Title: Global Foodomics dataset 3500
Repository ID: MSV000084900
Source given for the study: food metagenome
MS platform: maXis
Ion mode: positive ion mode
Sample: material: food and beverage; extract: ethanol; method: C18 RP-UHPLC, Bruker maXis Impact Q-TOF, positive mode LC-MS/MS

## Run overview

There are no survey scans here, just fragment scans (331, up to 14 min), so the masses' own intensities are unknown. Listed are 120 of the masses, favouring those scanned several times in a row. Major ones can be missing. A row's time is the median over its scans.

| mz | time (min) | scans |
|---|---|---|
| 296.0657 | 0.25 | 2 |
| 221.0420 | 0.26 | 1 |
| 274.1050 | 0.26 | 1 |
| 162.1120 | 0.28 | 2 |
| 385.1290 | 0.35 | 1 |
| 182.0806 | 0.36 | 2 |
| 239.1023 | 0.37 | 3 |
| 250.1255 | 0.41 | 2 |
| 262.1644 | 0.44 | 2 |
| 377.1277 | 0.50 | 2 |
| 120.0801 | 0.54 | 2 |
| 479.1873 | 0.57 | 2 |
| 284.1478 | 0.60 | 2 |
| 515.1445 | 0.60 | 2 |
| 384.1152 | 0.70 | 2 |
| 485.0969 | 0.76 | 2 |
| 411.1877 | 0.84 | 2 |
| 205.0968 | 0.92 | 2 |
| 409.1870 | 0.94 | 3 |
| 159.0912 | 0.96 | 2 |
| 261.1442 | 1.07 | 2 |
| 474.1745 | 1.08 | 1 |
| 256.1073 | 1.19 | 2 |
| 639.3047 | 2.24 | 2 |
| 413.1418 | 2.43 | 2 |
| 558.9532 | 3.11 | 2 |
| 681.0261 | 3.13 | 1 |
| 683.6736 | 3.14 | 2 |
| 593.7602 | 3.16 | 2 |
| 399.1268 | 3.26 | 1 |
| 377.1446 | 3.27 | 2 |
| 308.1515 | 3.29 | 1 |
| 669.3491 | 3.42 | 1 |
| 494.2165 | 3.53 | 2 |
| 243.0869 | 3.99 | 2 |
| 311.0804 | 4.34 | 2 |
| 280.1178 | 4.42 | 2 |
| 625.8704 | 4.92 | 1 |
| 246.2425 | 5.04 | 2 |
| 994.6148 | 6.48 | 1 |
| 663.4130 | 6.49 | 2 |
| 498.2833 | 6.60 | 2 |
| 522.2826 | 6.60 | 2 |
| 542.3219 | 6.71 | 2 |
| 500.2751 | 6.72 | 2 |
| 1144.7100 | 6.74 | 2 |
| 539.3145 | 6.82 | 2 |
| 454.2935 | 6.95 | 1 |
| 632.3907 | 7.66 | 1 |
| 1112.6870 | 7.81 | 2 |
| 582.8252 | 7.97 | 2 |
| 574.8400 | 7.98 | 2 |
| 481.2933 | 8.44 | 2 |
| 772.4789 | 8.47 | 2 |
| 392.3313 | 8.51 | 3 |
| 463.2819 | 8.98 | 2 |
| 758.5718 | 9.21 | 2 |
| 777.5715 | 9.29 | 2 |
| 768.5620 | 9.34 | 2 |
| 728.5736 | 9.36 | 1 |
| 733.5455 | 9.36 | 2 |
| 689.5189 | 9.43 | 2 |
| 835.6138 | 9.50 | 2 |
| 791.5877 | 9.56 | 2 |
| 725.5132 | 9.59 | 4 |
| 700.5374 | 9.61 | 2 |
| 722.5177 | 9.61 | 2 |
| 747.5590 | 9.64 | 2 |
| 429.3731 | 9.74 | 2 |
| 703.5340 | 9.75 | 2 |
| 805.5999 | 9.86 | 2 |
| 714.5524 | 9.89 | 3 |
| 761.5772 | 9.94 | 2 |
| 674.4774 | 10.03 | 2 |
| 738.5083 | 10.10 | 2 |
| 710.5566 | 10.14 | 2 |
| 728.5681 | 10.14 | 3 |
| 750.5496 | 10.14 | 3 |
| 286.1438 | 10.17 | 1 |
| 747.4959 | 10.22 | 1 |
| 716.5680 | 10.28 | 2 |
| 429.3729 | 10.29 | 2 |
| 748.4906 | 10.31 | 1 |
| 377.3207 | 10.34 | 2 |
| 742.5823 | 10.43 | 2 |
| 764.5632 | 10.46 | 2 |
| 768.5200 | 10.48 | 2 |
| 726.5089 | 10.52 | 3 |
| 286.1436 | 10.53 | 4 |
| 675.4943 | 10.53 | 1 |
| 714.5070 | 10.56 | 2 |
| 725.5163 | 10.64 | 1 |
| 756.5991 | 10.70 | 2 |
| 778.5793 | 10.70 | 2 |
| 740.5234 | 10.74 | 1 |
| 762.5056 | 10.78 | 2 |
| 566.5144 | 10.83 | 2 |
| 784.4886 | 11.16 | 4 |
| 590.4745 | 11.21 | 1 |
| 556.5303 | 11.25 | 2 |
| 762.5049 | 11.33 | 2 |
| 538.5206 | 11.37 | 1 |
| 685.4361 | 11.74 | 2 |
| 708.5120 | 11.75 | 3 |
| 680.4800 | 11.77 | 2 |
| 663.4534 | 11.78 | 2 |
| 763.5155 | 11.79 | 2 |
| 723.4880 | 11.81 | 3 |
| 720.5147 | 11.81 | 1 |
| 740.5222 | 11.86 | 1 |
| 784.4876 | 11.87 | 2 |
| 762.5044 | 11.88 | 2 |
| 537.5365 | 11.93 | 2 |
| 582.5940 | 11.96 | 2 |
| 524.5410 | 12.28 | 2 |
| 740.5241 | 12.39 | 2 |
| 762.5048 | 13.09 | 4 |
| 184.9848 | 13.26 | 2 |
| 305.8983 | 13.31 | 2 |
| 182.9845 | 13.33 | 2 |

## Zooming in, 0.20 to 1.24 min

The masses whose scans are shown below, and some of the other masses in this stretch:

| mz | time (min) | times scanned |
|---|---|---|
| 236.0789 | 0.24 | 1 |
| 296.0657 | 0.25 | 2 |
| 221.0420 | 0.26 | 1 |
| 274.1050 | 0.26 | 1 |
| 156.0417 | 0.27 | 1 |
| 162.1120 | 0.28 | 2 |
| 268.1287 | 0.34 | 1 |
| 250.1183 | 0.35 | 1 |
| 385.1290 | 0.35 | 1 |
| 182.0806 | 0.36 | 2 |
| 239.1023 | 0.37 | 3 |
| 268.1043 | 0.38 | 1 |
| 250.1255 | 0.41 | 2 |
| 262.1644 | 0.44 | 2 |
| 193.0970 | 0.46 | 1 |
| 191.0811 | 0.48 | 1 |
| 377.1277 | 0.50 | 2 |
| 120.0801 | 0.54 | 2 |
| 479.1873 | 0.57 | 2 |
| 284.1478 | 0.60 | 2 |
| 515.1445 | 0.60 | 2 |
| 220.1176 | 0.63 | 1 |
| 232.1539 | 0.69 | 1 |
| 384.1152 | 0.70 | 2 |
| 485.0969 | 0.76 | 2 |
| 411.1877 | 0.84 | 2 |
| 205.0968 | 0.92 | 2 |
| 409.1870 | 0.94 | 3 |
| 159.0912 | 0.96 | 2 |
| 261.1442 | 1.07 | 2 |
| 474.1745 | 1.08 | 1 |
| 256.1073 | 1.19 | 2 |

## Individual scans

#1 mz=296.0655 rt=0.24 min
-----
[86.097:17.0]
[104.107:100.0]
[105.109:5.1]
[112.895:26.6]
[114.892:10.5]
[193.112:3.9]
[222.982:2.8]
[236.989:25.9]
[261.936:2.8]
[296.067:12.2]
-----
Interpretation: Best ion formula, uncertain: C8H20KNO6P+. This ion alone may not settle the call.
Annotated peaks: 296.067 = C8H20KNO6P+ (precursor) | 236.989 = C5H11KO6P+ (loss of C3H9N) | 104.107 = C5H14NO+ (loss of C3H6KO5P) | 86.097 = C5H12N+

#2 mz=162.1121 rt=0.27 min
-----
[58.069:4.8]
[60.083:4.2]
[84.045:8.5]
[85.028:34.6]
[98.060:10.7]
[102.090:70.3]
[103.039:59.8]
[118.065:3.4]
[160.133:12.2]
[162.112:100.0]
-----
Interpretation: Ion formula C7H16NO3+; adduct and structure open.
Annotated peaks: 162.112 = C7H16NO3+ (precursor) | 103.039 = C4H7O3+ (loss of C3H9N) | 102.090 = C5H12NO+ (loss of C2H4O2) | 98.060 = C5H8NO+ | 85.028 = C4H5O2+ | 84.045 = C4H6NO+

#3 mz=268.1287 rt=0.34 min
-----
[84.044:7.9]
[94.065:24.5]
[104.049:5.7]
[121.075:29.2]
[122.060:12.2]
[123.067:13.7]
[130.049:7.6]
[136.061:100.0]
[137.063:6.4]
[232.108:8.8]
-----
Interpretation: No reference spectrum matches. Formula candidates: C12H18N3O4+ 0.46. Low-mass fragments fit 104.049 C7H6N+, 84.044 C4H6NO+.

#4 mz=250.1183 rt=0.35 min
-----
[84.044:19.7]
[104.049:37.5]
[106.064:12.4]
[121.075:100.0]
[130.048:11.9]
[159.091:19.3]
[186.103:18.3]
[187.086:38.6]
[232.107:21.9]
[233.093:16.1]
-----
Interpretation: Likely formula C12H15N3O3 ([M+H]+, ion C12H16N3O3+). Likely class: Carboxylic acids and derivatives.
Structure candidates, most likely first: NC(CCC(=O)NN=Cc1ccccc1)C(=O)O as [M+H]+ (in silico) 0.19 | Agaritine, NC(CCC(=O)NNc1ccc(CO)cc1)C(=O)O as [M+H-H2O]+ 0.04 | none of these 0.77
Annotated peaks: 233.093 = C12H13N2O3+ (loss of NH3) | 232.107 = C12H14N3O2+ (loss of H2O) | 187.086 = C11H11N2O+ (loss of CH5NO2) | 186.103 = C11H12N3+ (loss of CH2O2 + H2O) | 159.091 = C10H11N2+ (loss of C2H5NO3) | 130.048 = C5H8NO3+ (loss of C7H8N2) | 121.075 = C7H9N2+ (loss of C5H7NO3) | 106.064 = C7H8N+ (loss of C5H8N2O3) | 104.049 = C7H6N+ (loss of C5H10N2O3) | 84.044 = C4H6NO+ (loss of C8H10N2O2)

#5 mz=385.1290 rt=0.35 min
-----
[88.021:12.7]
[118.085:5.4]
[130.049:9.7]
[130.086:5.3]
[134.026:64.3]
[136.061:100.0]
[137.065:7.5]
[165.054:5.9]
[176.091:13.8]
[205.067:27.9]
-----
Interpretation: [M+H]+ of C14H20N6O5S, probably S-adenosylhomocysteine, Nc1ncnc2c1ncn2C1OC(CSCCC(N)C(=O)O)C(O)C1O. Likely class: 5'-deoxyribonucleosides.
Structure candidates for C14H20N6O5S [M+H]+, most likely first: S-adenosylhomocysteine, Nc1ncnc2c1ncn2C1OC(CSCCC(N)C(=O)O)C(O)C1O 0.86 | none of these 0.14
Annotated peaks: 134.026 = C4H8NO2S+ (*SCCC(N)C(=O)O) | 130.086 = C6H12NO2+ | 130.049 = C5H8NO3+ | 88.021 = C3H6NS+

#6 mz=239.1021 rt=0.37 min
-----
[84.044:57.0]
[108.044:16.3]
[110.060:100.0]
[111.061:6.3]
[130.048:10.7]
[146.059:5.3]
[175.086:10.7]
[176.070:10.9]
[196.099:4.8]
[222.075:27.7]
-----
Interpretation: [M+H]+ of C11H14N2O4; a weak lead is gamma-Glutaminyl-4-hydroxybenzene, NC(CCC(=O)Nc1ccc(O)cc1)C(=O)O or something close to it. Likely class: Carboxylic acids and derivatives.
Structure candidates for C11H14N2O4 [M+H]+, most likely first: gamma-Glutaminyl-4-hydroxybenzene, NC(CCC(=O)Nc1ccc(O)cc1)C(=O)O 0.42 | 2-amino-5-(2-hydroxyanilino)-5-oxopentanoic acid, NC(CCC(=O)Nc1ccccc1O)C(=O)O 0.07 | none of these 0.51
Annotated peaks: 222.075 = C11H12NO4+ (loss of NH3) | 176.070 = C10H10NO2+ (loss of CH5NO2) | 175.086 = C10H11N2O+ (loss of CH2O2 + H2O) | 146.059 = C9H8NO+ (loss of C2H7NO3) | 130.048 = C5H8NO3+ (loss of C6H7NO) | 110.060 = C6H8NO+ (loss of C5H7NO3) | 108.044 = C6H6NO+ (loss of C5H9NO3) | 84.044 = C4H6NO+ (loss of C7H9NO3)

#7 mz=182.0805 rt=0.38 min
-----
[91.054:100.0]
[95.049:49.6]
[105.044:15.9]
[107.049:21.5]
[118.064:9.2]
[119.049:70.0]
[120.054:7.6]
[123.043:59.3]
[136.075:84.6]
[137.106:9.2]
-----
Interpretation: C9H11NO3, seen as [M+H]+. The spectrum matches Tyrosine, O=C(O)C(N)Cc1ccc(O)cc1 (MSI level 2). Belongs to Carboxylic acids and derivatives.
Annotated peaks: 136.075 = C8H10NO+ tyrosine immonium | 123.043 = C7H7O2+ (loss of C2H5NO) | 119.049 = C8H7O+ (loss of CH5NO2) | 118.064 = C8H8N+ (loss of CH2O2 + H2O) | 107.049 = C7H7O+ hydroxybenzyl | 95.049 = C6H7O+ (*c1ccc(O)cc1) | 91.054 = C7H7+ benzyl/tropylium

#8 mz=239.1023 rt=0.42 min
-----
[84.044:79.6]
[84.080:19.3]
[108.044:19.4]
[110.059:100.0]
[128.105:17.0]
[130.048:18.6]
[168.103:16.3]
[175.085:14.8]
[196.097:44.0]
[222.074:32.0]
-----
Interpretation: [M+H]+ of C11H14N2O4; a weak lead is gamma-Glutaminyl-4-hydroxybenzene, NC(CCC(=O)Nc1ccc(O)cc1)C(=O)O or something close to it. Likely class: Carboxylic acids and derivatives.
Structure candidates for C11H14N2O4 [M+H]+, most likely first: gamma-Glutaminyl-4-hydroxybenzene, NC(CCC(=O)Nc1ccc(O)cc1)C(=O)O 0.42 | 2-amino-5-(2-hydroxyanilino)-5-oxopentanoic acid, NC(CCC(=O)Nc1ccccc1O)C(=O)O 0.07 | none of these 0.51
Annotated peaks: 222.074 = C11H12NO4+ (loss of NH3) | 196.097 = C10H14NO3+ (loss of HNCO) | 175.085 = C10H11N2O+ (loss of CH2O2 + H2O) | 168.103 = C9H14NO2+ (loss of C2HNO2) | 130.048 = C5H8NO3+ (loss of C6H7NO) | 110.059 = C6H8NO+ (loss of C5H7NO3) | 108.044 = C6H6NO+ (loss of C5H9NO3) | 84.080 = C5H10N+ (loss of C6H5NO4) | 84.044 = C4H6NO+ (loss of C7H9NO3)

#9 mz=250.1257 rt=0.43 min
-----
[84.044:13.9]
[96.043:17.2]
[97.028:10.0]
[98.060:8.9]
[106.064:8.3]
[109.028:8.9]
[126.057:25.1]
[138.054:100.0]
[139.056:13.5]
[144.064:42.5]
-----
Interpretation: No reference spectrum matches. No formula scored well. Low-mass fragments fit 84.044 C4H6NO+.

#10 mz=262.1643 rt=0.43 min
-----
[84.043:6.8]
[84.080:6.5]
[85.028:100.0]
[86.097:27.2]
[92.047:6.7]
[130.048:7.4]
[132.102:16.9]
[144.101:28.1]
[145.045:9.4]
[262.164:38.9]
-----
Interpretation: acylcarnitine; CAR 5:0;O; C12H23NO5; [M+H]+.
Annotated peaks: 262.164 = C12H24NO5+ (precursor) | 144.101 = C7H14NO2+ (loss of C5H10O3) | 132.102 = C6H14NO2+ (loss of C6H10O3) | 130.048 = C5H8NO3+ (loss of C7H16O2) | 86.097 = C5H12N+ (loss of C7H12O5) | 85.028 = C4H5O2+ (loss of C8H19NO3) | 84.080 = C5H10N+ (loss of C7H14O5) | 84.043 = C4H6NO+ (loss of C8H18O4)

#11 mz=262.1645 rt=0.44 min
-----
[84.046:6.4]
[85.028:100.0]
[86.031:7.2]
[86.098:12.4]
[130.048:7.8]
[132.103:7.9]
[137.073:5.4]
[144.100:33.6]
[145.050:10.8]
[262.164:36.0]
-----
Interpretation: CAR 5:0;O, C12H23NO5, [M+H]+; acylcarnitine by its class-specific fragments.
Annotated peaks: 262.164 = C12H24NO5+ (precursor) | 145.050 = C6H9O4+ (loss of C6H15NO) | 144.100 = C7H14NO2+ (loss of C5H10O3) | 132.103 = C6H14NO2+ (loss of C6H10O3) | 130.048 = C5H8NO3+ (loss of C7H16O2) | 85.028 = C4H5O2+ (loss of C8H19NO3)

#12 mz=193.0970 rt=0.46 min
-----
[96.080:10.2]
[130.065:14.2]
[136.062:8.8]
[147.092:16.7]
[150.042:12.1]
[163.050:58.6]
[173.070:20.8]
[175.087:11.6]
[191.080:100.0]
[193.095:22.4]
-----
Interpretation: Likely formula C10H12N2O2 ([M+H]+, ion C10H13N2O2+).
Structure candidates for C10H12N2O2 [M+H]+, most likely first: 2,5-bis(aziridin-1-yl)benzene-1,4-diol, Oc1cc(N2CC2)c(O)cc1N1CC1 0.10 | 6-pyrrolidin-1-ylpyridine-3-carboxylic acid, O=C(O)c1ccc(N2CCCC2)nc1 0.07 | 5-pyrrolidin-1-ylpyridine-3-carboxylic acid, O=C(O)c1cncc(N2CCCC2)c1 0.04 | none of these 0.79
Annotated peaks: 193.095 = C10H13N2O2+ (precursor) | 175.087 = C10H11N2O+ (loss of H2O) | 163.050 = C8H7N2O2+ (loss of C2H6) | 147.092 = C9H11N2+ (loss of CH2O2) | 130.065 = C9H8N+ (loss of CH5NO2) | 96.080 = C6H10N+ (loss of C4H3NO2)

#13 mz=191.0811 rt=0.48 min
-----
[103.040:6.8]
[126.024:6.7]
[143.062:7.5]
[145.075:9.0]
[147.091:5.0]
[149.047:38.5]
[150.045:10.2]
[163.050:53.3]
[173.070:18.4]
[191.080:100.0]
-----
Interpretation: Likely formula C10H10N2O2 ([M+H]+, ion C10H11N2O2+).
Annotated peaks: 191.080 = C10H11N2O2+ (precursor) | 173.070 = C10H9N2O+ (loss of H2O) | 163.050 = C8H7N2O2+ (loss of C2H4) | 147.091 = C9H11N2+ (loss of CO2) | 145.075 = C9H9N2+ (loss of CH2O2)

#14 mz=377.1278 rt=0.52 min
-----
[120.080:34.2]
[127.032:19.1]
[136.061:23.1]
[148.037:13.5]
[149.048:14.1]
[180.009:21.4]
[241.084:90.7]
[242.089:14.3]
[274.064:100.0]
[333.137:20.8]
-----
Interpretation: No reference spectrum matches. Formula candidates: C19H19F2N2O4+ 0.22. Mass differences fit CO2 to 333.137. Low-mass fragments fit 120.080 C8H10N+.

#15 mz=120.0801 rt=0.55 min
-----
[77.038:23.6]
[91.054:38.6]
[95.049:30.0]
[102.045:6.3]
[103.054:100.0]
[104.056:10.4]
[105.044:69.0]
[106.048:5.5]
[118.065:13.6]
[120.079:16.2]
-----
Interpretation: Ion formula C8H10N+; adduct and structure open.
Annotated peaks: 120.079 = C8H10N+ (precursor) | 103.054 = C8H7+ (loss of NH3) | 91.054 = C7H7+ (loss of CH3N) | 77.038 = C6H5+ (loss of C2H5N)

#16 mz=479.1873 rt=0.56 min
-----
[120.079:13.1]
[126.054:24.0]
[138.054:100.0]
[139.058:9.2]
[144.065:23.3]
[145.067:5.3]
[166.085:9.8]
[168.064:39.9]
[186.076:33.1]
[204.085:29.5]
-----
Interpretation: [M+H-H2O]+ of C19H32N2O13; probably (NAG)(NAM)-None, CC(=O)NC1C(OC2C(CO)OC(O)C(NC(C)=O)C2OC(C)C(=O)O)OC(CO)C(O)C1O or a near isomer. Likely class: Organooxygen compounds.
Structure candidates, most likely first: (NAG)(NAM)-None, CC(=O)NC1C(OC2C(CO)OC(O)C(NC(C)=O)C2OC(C)C(=O)O)OC(CO)C(O)C1O as [M+H-H2O]+ 0.47 | (NAG)(anNAM)-None, CC(=O)NC1C(OC2C3COC(O3)C(NC(C)=O)C2OC(C)C(=O)O)OC(CO)C(O)C1O as [M+H]+ 0.07 | beta-MurNAc-(1->4)-GlcpNAc, CC(=O)NC1C(O)OC(CO)C(OC2OC(CO)C(O)C(OC(C)C(=O)O)C2NC(C)=O)C1O as [M+H-H2O]+ 0.07 | CC(=O)NC1C(OC(=O)C(C)OC2C(O)C(CO)OC(O)C2NC(C)=O)OC(CO)C(O)C1O as [M+H-H2O]+ 0.03 | none of these 0.36
Annotated peaks: 204.085 = C8H14NO5+ | 186.076 = C8H12NO4+ | 168.064 = C8H10NO3+ | 166.085 = C9H12NO2+ | 144.065 = C6H10NO3+ | 138.054 = C7H8NO2+ | 126.054 = C6H8NO2+ | 120.079 = C8H10N+

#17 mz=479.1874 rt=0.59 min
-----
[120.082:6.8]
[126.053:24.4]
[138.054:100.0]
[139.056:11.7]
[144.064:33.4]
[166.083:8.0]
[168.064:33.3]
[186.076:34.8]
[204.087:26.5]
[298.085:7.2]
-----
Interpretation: [M+H-H2O]+ of C19H32N2O13; probably (NAG)(NAM)-None, CC(=O)NC1C(OC2C(CO)OC(O)C(NC(C)=O)C2OC(C)C(=O)O)OC(CO)C(O)C1O or a near isomer. Likely class: Organooxygen compounds.
Structure candidates, most likely first: (NAG)(NAM)-None, CC(=O)NC1C(OC2C(CO)OC(O)C(NC(C)=O)C2OC(C)C(=O)O)OC(CO)C(O)C1O as [M+H-H2O]+ 0.47 | (NAG)(anNAM)-None, CC(=O)NC1C(OC2C3COC(O3)C(NC(C)=O)C2OC(C)C(=O)O)OC(CO)C(O)C1O as [M+H]+ 0.07 | beta-MurNAc-(1->4)-GlcpNAc, CC(=O)NC1C(O)OC(CO)C(OC2OC(CO)C(O)C(OC(C)C(=O)O)C2NC(C)=O)C1O as [M+H-H2O]+ 0.07 | CC(=O)NC1C(OC(=O)C(C)OC2C(O)C(CO)OC(O)C2NC(C)=O)OC(CO)C(O)C1O as [M+H-H2O]+ 0.03 | none of these 0.36
Annotated peaks: 204.087 = C8H14NO5+ | 186.076 = C8H12NO4+ | 168.064 = C8H10NO3+ | 144.064 = C6H10NO3+ | 138.054 = C7H8NO2+ | 126.053 = C6H8NO2+ | 120.082 = C8H10N+

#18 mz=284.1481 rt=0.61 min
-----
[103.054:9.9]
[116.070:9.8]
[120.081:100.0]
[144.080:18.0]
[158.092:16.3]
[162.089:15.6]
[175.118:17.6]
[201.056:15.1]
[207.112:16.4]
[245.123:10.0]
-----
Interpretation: Best ion formula, uncertain: C14H22NO5+. This scan alone may not settle the call.
Structure candidates for C14H21NO5 [M+H]+, most likely first: 3,4,5,6-tetrahydroxy-2-(2-phenylethylamino)hexanal, O=CC(NCCc1ccccc1)C(O)C(O)C(O)CO 0.15 | none of these 0.85
Annotated peaks: 162.089 = C10H12NO+ (loss of C4H10O4) | 144.080 = C10H10N+ | 120.081 = C8H10N+ (loss of C6H12O5) | 116.070 = C5H10NO2+ (loss of C9H12O3) | 103.054 = C8H7+ (loss of C6H15NO5)

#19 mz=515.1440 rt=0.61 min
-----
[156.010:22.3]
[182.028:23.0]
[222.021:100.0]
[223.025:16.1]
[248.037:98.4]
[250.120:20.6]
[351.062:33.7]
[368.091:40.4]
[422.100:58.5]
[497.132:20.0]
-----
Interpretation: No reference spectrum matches. Formula candidates: C17H25F2N4O12+ 0.80; C28H23N2O8+ 0.15. If right, neutral C17H24F2N4O12, [M+H]+. If C17H25F2N4O12+: assigned product ions: 497.132 C17H23F2N4O11+, 182.028 C4H8NO7+, 156.010 C3H4F2NO4+. Mass differences fit H2O to 497.132.

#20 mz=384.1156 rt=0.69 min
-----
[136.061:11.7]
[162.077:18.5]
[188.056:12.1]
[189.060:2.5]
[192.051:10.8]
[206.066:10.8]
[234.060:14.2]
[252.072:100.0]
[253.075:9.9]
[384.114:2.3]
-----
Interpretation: S-N6-succinyladenosine, C14H17N5O8, [M+H]+, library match (level 2). SMILES O=C(O)CC(Nc1ncnc2c1ncn2C1OC(CO)C(O)C1O)C(=O)O. Class: Nucleosides, nucleotides, and analogues / Purine nucleosides.
Annotated peaks: 384.114 = C14H18N5O8+ (precursor) | 252.072 = C9H10N5O4+ (*n1cnc2c(NC(CC(=O)O)C(=O)O)ncnc21) | 162.077 = C7H8N5+

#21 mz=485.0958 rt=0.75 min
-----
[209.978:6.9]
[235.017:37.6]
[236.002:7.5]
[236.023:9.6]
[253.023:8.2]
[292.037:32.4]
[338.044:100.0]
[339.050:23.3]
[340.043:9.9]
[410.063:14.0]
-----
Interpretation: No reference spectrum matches. No formula scored well. Mass differences fit C2H5NO2 to 410.063.

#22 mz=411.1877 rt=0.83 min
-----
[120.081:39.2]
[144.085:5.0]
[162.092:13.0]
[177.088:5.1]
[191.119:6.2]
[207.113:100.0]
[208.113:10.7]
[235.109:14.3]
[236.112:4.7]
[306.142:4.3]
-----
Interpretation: Likely formula C18H26N4O7 ([M+H]+, ion C18H27N4O7+). Likely class: Polypeptides.
Structure candidates for C18H26N4O7 [M+H]+, most likely first: CC(NC(=O)C(Cc1ccccc1)NC(=O)C(N)CO)C(=O)NC(CO)C(=O)O (in silico) 0.13 | none of these 0.87
Annotated peaks: 306.142 = C15H20N3O4+ (loss of C3H7NO3) | 207.113 = C11H15N2O2+ | 177.088 = C6H13N2O4+ | 162.092 = C10H12NO+ | 120.081 = C8H10N+

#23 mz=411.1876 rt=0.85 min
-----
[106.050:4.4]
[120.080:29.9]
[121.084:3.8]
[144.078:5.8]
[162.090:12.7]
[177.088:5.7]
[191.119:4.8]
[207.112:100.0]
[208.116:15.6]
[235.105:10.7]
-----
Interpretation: Likely formula C18H26N4O7 ([M+H]+, ion C18H27N4O7+). Likely class: Polypeptides.
Structure candidates for C18H26N4O7 [M+H]+, most likely first: CC(NC(=O)C(Cc1ccccc1)NC(=O)C(N)CO)C(=O)NC(CO)C(=O)O (in silico) 0.13 | none of these 0.87
Annotated peaks: 207.112 = C11H15N2O2+ | 191.119 = C11H15N2O+ | 162.090 = C10H12NO+ | 120.080 = C8H10N+ | 106.050 = C3H8NO3+

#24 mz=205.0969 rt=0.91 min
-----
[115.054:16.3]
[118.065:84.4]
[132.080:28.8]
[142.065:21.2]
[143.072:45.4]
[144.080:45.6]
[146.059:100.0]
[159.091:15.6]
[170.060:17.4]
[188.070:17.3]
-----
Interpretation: C11H12N2O2, seen as [M+H]+. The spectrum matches Tryptophan, NC(Cc1c[nH]c2ccccc12)C(=O)O (MSI level 2). Class: Organoheterocyclic compounds > Indoles and derivatives.
Annotated peaks: 188.070 = C11H10NO2+ (loss of NH3) | 170.060 = C11H8NO+ (loss of H2O + NH3) | 159.091 = C10H11N2+ tryptophan immonium | 146.059 = C9H8NO+ (loss of C2H5NO) | 144.080 = C10H10N+ (loss of CH3NO2) | 142.065 = C10H8N+ (loss of CH5NO2) | 132.080 = C9H10N+ (*Cc1c[nH]c2ccccc12) | 118.065 = C8H8N+ (*c1c[nH]c2ccccc12) | 115.054 = C9H7+ (loss of C2H6N2O2)

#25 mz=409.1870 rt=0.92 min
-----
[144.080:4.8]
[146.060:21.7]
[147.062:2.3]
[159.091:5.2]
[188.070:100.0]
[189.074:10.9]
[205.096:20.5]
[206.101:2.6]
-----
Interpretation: Appears at about the same time as scan 24, and together they fit one molecule, C11H12N2O2, as [M+H]+ there and [2M+H]+ here. So this ion is probably C22H25N4O4+.
Annotated peaks: 205.096 = C11H13N2O2+ | 188.070 = C11H10NO2+ | 159.091 = C10H11N2+ | 146.060 = C9H8NO+ | 144.080 = C10H10N+

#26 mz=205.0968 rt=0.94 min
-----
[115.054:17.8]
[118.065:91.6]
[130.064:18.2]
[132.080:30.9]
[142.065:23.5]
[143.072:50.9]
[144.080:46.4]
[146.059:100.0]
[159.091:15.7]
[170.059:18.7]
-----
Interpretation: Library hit: Tryptophan; C11H12N2O2; [M+H]+; NC(Cc1c[nH]c2ccccc12)C(=O)O. Belongs to Organoheterocyclic compounds / Indoles and derivatives.
Annotated peaks: 170.059 = C11H8NO+ (loss of H2O + NH3) | 159.091 = C10H11N2+ tryptophan immonium | 146.059 = C9H8NO+ (loss of C2H5NO) | 144.080 = C10H10N+ (loss of CH3NO2) | 142.065 = C10H8N+ (loss of CH5NO2) | 132.080 = C9H10N+ (*Cc1c[nH]c2ccccc12) | 130.064 = C9H8N+ indolylmethyl (quinolinium) | 118.065 = C8H8N+ (*c1c[nH]c2ccccc12) | 115.054 = C9H7+ (loss of C2H6N2O2)

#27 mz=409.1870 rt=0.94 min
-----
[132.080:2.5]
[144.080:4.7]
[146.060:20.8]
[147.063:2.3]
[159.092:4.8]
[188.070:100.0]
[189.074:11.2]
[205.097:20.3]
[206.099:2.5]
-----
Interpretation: Comes out with scan 24, and together they fit one molecule, C11H12N2O2, as [M+H]+ there and [2M+H]+ here. That would make the ion C22H25N4O4+.
Annotated peaks: 205.097 = C11H13N2O2+ | 188.070 = C11H10NO2+ | 159.092 = C10H11N2+ | 146.060 = C9H8NO+ | 144.080 = C10H10N+

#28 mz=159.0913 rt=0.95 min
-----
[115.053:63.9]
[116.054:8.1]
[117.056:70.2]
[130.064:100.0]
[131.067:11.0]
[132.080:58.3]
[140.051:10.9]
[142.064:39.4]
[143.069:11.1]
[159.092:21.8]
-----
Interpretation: Likely formula C10H10N2 ([M+H]+, ion C10H11N2+). Likely class: Indoles and derivatives.
Structure candidates for C10H10N2 [M+H]+, most likely first: 1,2,3,4-tetrahydropyrrolo[2,3-b]indole, c1ccc2c3c([nH]c2c1)NCC3 0.39 | 3-(aziridin-2-yl)-1H-indole, c1ccc2c(C3CN3)c[nH]c2c1 0.10 | 2-(1H-indol-3-yl)ethanimine, N=CCc1c[nH]c2ccccc12 0.06 | none of these 0.45
Annotated peaks: 159.092 = C10H11N2+ (precursor) | 142.064 = C10H8N+ (loss of NH3) | 132.080 = C9H10N+ (loss of HCN) | 130.064 = C9H8N+ (loss of CH3N) | 115.053 = C9H7+ (loss of CH4N2)

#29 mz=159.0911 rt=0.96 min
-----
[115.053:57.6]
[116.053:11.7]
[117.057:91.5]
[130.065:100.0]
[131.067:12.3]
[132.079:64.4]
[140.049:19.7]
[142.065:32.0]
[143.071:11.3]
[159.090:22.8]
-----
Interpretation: Likely formula C10H10N2 ([M+H]+, ion C10H11N2+). Likely class: Indoles and derivatives.
Structure candidates for C10H10N2 [M+H]+, most likely first: 1,2,3,4-tetrahydropyrrolo[2,3-b]indole, c1ccc2c3c([nH]c2c1)NCC3 0.39 | 3-(aziridin-2-yl)-1H-indole, c1ccc2c(C3CN3)c[nH]c2c1 0.10 | 2-(1H-indol-3-yl)ethanimine, N=CCc1c[nH]c2ccccc12 0.06 | none of these 0.45
Annotated peaks: 159.090 = C10H11N2+ (precursor) | 142.065 = C10H8N+ (loss of NH3) | 132.079 = C9H10N+ (loss of HCN) | 130.065 = C9H8N+ (loss of CH3N) | 115.053 = C9H7+ (loss of CH4N2)

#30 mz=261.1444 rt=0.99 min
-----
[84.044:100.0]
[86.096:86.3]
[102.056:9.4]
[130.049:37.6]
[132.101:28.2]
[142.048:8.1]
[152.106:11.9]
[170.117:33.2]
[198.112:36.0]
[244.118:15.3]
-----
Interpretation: [M+H]+, C11H20N2O5, N(C(=O)CCC(N)C(=O)O)C(CC(C)C)C(=O)O, gamma-Glutamylleucine [level 2] Regioisomers cannot be ruled out by MS2. Compound class: Organic acids and derivatives / Carboxylic acids and derivatives.
Annotated peaks: 198.112 = C10H16NO3+ (loss of CH5NO2) | 170.117 = C9H16NO2+ (loss of C2H5NO3) | 152.106 = C9H14NO+ (loss of C2H7NO4) | 132.101 = C6H14NO2+ (loss of C5H7NO3) | 130.049 = C5H8NO3+ (loss of C6H13NO2) | 86.096 = C5H12N+ (loss of C6H9NO5) | 84.044 = C4H6NO+ (loss of C7H15NO4)

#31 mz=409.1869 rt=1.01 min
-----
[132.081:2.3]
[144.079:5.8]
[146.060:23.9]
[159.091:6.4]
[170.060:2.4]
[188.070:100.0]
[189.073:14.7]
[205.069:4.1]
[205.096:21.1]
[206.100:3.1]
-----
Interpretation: Appears at about the same time as scan 24, and the two masses fit one molecule, C11H12N2O2, as [M+H]+ there and [2M+H]+ here. That would make the ion C22H25N4O4+.
Annotated peaks: 205.096 = C11H13N2O2+ | 188.070 = C11H10NO2+ | 159.091 = C10H11N2+ | 146.060 = C9H8NO+ | 144.079 = C10H10N+

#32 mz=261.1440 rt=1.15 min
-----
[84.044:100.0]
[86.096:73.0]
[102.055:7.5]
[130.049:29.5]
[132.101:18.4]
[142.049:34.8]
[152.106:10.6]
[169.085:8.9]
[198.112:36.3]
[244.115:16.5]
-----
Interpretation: [M+H]+ of gamma-Glutamylleucine (C11H20N2O5); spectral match. CC(C)CC(NC(=O)CCC(N)C(=O)O)C(=O)O Stereochemistry is not determined. Belongs to Organic acids and derivatives > Carboxylic acids and derivatives.
Annotated peaks: 244.115 = C11H18NO5+ (loss of NH3) | 198.112 = C10H16NO3+ (loss of CH5NO2) | 152.106 = C9H14NO+ (loss of C2H7NO4) | 142.049 = C6H8NO3+ (loss of C5H13NO2) | 132.101 = C6H14NO2+ (loss of C5H7NO3) | 130.049 = C5H8NO3+ (loss of C6H13NO2) | 86.096 = C5H12N+ (loss of C6H9NO5) | 84.044 = C4H6NO+ (loss of C7H15NO4)

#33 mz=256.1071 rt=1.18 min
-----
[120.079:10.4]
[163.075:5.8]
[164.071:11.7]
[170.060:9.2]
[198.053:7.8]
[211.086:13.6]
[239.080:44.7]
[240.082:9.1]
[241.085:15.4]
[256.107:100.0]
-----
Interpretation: Best ion formula, uncertain: C14H14N3O2+.
Annotated peaks: 256.107 = C14H14N3O2+ (precursor) | 239.080 = C14H11N2O2+ (loss of NH3) | 211.086 = C13H11N2O+ (loss of CH3NO) | 198.053 = C12H8NO2+ (loss of C2H6N2) | 170.060 = C11H8NO+ (loss of C3H6N2O) | 164.071 = C9H10NO2+ (loss of C5H4N2) | 163.075 = C10H11O2+ (loss of C4H3N3) | 120.079 = C8H10N+ (loss of C6H4N2O2)

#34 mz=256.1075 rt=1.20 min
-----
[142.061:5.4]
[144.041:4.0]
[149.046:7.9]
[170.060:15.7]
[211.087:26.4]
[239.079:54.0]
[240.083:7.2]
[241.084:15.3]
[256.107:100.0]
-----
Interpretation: Best ion formula, uncertain: C14H14N3O2+.
Annotated peaks: 256.107 = C14H14N3O2+ (precursor) | 239.079 = C14H11N2O2+ (loss of NH3) | 211.087 = C13H11N2O+ (loss of CH3NO) | 170.060 = C11H8NO+ (loss of C3H6N2O) | 142.061 = C5H8N3O2+ (loss of C9H6)

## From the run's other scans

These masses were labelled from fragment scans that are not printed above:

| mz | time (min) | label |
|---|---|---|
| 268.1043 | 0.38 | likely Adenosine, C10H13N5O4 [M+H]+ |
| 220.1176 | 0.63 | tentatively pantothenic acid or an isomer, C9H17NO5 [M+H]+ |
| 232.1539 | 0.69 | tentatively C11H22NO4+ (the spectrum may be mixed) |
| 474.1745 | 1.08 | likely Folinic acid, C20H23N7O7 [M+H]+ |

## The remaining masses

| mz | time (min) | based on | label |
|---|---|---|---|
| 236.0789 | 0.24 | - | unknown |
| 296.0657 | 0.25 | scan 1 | tentatively C8H20KNO6P+ |
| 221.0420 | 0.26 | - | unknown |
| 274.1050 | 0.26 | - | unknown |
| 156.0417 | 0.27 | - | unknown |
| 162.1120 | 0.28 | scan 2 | C7H16NO3+ |
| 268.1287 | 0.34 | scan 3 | unknown |
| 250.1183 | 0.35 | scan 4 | probably C12H15N3O3 [M+H]+ |
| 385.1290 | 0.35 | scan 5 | likely S-adenosylhomocysteine, C14H20N6O5S [M+H]+ |
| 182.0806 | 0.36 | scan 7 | putatively Tyrosine, C9H11NO3 [M+H]+ |
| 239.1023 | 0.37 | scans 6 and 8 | tentatively gamma-Glutaminyl-4-hydroxybenzene or an isomer, C11H14N2O4 [M+H]+ |
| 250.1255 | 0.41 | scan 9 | unknown |
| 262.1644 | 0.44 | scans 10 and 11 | CAR 5:0;O, C12H23NO5 [M+H]+ |
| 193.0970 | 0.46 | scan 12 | probably C10H12N2O2 [M+H]+ |
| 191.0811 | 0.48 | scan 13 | probably C10H10N2O2 [M+H]+ |
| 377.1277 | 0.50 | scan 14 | unknown |
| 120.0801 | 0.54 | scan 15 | C8H10N+ |
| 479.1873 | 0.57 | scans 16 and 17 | likely (NAG)(NAM)-None or an isomer, C19H32N2O13 [M+H-H2O]+ |
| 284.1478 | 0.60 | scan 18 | tentatively C14H22NO5+ |
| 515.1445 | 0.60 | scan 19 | unknown |
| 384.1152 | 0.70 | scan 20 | putatively S-N6-succinyladenosine, C14H17N5O8 [M+H]+ |
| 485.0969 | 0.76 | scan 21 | unknown |
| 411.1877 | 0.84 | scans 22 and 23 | probably C18H26N4O7 [M+H]+ |
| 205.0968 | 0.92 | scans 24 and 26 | putatively Tryptophan, C11H12N2O2 [M+H]+ |
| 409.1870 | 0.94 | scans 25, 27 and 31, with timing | probably [2M+H]+ of the molecule that gives 205.0968 (putatively Tryptophan) |
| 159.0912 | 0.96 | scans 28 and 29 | probably C10H10N2 [M+H]+ |
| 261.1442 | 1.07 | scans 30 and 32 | putatively gamma-Glutamylleucine or an isomer, C11H20N2O5 [M+H]+ |
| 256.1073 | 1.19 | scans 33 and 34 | tentatively C14H14N3O2+ |

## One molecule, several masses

- At 0.92 min, 2 masses probably come from one molecule, putatively Tryptophan (C11H12N2O2): 205.0968 [M+H]+ and 409.1870 [2M+H]+.